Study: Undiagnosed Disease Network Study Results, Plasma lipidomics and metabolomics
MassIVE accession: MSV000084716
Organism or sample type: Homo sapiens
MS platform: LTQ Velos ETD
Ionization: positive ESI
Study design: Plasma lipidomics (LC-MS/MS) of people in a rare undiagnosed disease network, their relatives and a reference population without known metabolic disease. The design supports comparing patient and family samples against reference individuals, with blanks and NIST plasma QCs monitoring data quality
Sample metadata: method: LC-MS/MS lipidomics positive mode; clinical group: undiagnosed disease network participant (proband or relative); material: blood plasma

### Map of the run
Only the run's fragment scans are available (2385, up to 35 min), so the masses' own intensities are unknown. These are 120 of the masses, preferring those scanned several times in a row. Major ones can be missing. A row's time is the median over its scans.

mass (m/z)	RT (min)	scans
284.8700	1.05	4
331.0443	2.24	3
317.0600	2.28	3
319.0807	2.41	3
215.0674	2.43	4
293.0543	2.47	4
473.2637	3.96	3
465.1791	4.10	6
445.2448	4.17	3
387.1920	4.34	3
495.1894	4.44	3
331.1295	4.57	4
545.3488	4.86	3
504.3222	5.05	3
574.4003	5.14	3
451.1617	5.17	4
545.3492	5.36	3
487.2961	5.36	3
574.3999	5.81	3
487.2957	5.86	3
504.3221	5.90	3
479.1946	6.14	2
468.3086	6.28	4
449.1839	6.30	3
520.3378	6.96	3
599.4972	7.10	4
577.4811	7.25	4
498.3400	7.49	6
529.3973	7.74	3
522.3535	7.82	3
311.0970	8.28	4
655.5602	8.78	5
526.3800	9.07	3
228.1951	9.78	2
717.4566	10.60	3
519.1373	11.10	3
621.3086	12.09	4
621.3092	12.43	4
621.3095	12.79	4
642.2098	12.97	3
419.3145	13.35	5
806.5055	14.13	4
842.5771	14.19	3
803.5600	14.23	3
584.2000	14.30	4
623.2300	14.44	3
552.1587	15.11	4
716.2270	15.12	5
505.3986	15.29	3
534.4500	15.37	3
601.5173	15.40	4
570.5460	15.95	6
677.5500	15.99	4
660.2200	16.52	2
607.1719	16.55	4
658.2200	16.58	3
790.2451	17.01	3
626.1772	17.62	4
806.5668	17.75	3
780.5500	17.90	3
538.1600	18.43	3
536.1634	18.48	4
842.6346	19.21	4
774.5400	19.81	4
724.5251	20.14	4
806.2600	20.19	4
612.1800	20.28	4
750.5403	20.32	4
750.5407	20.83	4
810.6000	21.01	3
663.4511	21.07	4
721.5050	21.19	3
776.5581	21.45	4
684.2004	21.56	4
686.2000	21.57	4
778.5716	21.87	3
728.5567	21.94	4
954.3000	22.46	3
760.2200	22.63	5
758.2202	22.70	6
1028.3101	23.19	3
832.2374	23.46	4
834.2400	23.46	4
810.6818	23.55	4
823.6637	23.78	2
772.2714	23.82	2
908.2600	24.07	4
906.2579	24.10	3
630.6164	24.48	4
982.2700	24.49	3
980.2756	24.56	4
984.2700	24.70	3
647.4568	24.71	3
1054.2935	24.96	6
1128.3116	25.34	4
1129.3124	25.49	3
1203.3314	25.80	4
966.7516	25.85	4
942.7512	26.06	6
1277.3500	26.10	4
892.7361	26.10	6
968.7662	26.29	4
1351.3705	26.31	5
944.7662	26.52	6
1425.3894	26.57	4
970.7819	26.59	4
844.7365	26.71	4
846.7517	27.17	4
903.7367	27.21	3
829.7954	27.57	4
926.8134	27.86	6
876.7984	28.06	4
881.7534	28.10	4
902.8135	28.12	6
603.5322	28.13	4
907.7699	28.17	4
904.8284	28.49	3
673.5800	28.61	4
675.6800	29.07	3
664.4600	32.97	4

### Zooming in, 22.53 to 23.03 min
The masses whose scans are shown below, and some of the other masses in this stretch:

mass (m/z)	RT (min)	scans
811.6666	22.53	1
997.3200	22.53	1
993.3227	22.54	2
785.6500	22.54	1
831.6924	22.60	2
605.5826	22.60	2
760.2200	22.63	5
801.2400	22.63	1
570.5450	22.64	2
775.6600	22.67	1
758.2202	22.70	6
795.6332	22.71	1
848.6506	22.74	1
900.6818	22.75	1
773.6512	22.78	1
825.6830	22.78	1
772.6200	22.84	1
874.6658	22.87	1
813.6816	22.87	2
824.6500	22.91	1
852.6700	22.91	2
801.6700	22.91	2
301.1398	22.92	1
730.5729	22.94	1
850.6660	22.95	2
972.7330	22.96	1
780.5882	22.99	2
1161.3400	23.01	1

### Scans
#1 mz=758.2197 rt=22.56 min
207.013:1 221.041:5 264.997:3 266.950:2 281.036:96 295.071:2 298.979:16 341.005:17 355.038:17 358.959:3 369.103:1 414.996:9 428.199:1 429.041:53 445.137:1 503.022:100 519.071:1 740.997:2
Likely siloxane background ion. This scan alone may not settle the call. Estimated probability 0.93.

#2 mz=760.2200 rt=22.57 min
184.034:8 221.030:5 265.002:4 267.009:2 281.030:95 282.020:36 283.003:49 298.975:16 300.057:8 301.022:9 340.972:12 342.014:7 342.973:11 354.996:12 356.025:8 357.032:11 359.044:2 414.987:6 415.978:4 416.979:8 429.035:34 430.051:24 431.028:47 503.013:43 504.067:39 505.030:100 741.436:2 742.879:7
Likely siloxane background ion. This scan alone may not settle the call. Estimated probability 0.93.

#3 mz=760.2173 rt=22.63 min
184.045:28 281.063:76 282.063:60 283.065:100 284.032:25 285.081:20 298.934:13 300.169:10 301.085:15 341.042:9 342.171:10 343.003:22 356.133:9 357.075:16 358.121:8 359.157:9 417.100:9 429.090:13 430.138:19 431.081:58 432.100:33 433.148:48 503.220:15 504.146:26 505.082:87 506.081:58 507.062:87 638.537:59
Likely siloxane background ion. This scan alone may not settle the call. Estimated probability 0.93.

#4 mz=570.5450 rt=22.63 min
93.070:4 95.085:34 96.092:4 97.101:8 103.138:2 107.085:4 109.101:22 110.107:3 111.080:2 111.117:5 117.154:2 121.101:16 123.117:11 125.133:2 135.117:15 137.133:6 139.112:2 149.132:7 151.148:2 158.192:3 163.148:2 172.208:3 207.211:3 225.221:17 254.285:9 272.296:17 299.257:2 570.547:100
Ion formula probably C35H72NO4+. This scan alone may not settle the call. Estimated probability 0.73.
Peak assignments:
  570.547 C35H72NO4+ (precursor)
  299.257 C18H35O3+
  225.221 C15H29O+
  207.211 C15H27+
  163.148 C12H19+
  151.148 C11H19+
  149.132 C11H17+
  139.112 C9H15O+
  137.133 C10H17+
  135.117 C10H15+
  125.133 C9H17+
  123.117 C9H15+
  121.101 C9H13+
  111.117 C8H15+
  111.080 C7H11O+
  109.101 C8H13+
  107.085 C8H11+
  97.101 C7H13+
  95.085 C7H11+
  93.070 C7H9+

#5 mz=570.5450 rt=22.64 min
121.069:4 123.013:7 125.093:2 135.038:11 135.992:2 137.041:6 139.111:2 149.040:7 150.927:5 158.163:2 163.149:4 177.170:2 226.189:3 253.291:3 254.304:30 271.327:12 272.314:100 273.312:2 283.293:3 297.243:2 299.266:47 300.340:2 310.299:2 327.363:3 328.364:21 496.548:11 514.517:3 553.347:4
Ion formula probably C35H72NO4+. This scan alone may not settle the call. Much of the strong signal is not assigned to this ion.

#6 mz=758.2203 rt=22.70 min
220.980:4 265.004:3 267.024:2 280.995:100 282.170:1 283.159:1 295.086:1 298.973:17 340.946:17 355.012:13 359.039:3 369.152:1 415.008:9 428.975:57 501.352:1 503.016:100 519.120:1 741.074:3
Likely siloxane background ion. This scan alone may not settle the call. Estimated probability 0.93.

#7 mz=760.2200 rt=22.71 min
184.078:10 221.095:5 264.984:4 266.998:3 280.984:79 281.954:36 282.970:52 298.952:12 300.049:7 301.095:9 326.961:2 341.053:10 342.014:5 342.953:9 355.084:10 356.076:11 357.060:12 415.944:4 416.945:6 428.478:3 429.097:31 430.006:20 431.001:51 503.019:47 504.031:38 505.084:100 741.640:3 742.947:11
Likely siloxane background ion. This scan alone may not settle the call. Estimated probability 0.93.

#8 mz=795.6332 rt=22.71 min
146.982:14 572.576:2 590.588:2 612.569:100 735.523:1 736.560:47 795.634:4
Likely formula C44H89N2O6P ([M+Na]+, ion C44H89N2NaO6P+). Estimated probability 0.76. Class: Sphingolipids.
Peak assignments:
  795.634 C44H89N2NaO6P+ (precursor)
  736.560 C41H80NNaO6P+ (loss of C3H9N)
  146.982 C2H5NaO4P+

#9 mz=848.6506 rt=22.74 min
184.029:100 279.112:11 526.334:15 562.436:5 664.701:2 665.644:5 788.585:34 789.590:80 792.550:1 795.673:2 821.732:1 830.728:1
Ion formula probably C50H91NO7P+. This scan alone may not settle the call.

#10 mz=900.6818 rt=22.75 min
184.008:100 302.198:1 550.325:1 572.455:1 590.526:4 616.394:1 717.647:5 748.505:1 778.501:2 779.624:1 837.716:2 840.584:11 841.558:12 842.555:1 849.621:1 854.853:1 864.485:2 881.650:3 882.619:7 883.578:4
Ion formula probably C54H95NO7P+. This scan alone may not settle the call.

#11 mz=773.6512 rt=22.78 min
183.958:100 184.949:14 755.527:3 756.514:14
Appears at about the same time as scan 8, and together they fit one molecule, C44H89N2O6P, as [M+Na]+ there and [M+H]+ here. That would make the ion C44H90N2O6P+.

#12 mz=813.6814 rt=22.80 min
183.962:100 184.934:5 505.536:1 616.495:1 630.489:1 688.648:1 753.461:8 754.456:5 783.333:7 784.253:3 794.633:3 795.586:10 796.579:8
The ion is C47H94N2O6P+. This scan alone may not settle the call. Much of the strong signal is not assigned to this ion.

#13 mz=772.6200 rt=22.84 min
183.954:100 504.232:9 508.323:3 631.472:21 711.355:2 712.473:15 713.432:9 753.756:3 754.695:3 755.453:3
Ion formula probably C44H87NO7P+. This scan alone may not settle the call.

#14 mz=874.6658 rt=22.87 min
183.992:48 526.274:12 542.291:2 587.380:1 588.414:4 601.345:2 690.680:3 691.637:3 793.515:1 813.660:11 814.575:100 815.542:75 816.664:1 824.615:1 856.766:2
Ion formula probably C52H93NO7P+. This scan alone may not settle the call. Much of the strong signal is not assigned to this ion.

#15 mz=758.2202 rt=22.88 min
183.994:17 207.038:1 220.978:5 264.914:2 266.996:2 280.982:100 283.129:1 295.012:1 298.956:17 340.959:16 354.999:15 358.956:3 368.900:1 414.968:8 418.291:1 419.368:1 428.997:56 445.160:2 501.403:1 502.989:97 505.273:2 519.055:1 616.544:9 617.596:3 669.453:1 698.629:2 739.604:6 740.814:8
Likely siloxane background ion. This scan alone may not settle the call. Estimated probability 0.93.

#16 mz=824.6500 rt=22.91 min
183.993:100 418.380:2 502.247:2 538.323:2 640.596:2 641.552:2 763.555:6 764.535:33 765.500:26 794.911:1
Ion formula probably C48H91NO7P+. This scan alone may not settle the call.

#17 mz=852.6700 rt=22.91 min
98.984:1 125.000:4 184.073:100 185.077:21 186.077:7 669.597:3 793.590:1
Likely the lipid PC O-42:5 (C50H92NO7P, [M+H]+). What was isolated is the M+2 isotope of that ion. Estimated probability 0.74.

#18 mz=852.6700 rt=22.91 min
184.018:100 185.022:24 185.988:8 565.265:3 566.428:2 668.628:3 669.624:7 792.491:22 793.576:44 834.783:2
Ion formula probably C50H93NO7P+. What was isolated is the M+2 isotope of that ion.

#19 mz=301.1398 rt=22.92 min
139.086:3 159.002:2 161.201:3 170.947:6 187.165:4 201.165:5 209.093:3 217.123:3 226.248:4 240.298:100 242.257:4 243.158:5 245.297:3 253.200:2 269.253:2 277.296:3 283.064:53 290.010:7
Ion formula probably C16H22NaO4+. This scan alone may not settle the call.

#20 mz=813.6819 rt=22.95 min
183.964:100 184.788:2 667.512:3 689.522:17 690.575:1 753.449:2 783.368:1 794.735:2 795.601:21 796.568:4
The ion is C47H94N2O6P+. This scan alone may not settle the call. Much of the strong signal is not assigned to this ion.

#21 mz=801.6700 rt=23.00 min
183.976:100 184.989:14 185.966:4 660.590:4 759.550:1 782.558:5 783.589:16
Ion formula probably C46H92N2O6P+. What was isolated is the M+2 isotope of that ion.

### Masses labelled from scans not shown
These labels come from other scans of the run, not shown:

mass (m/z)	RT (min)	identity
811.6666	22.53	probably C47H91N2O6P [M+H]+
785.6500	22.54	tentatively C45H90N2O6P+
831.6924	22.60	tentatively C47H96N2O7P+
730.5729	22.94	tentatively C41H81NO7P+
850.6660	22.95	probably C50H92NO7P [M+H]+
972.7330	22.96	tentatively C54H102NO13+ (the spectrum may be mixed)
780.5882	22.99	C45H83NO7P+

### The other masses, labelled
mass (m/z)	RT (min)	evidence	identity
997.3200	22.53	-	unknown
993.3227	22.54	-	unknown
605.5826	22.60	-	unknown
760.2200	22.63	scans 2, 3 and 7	probably a siloxane background ion
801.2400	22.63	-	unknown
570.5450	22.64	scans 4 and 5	tentatively C35H72NO4+
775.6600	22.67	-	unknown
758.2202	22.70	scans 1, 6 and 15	probably a siloxane background ion
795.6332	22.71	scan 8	probably C44H89N2O6P [M+Na]+
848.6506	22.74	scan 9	tentatively C50H91NO7P+
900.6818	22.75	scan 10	tentatively C54H95NO7P+
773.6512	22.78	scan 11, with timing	probably [M+H]+ of the molecule that gives 795.6332 (C44H89N2O6P)
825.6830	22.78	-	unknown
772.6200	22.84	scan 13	tentatively C44H87NO7P+
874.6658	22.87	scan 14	tentatively C52H93NO7P+ (the spectrum may be mixed)
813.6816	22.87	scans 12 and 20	probably C47H94N2O6P+ (the spectrum may be mixed)
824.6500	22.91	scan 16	tentatively C48H91NO7P+
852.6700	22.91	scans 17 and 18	perhaps an isotope peak of C50H93NO7P+
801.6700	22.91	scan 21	perhaps an isotope peak of C46H92N2O6P+
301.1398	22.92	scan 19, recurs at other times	tentatively C16H22NaO4+ (perhaps background, or a peak's tail)
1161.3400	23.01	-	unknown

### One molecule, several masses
- At 22.71 min, 2 masses probably come from one molecule, C44H89N2O6P: 795.6332 [M+Na]+ and 773.6512 [M+H]+.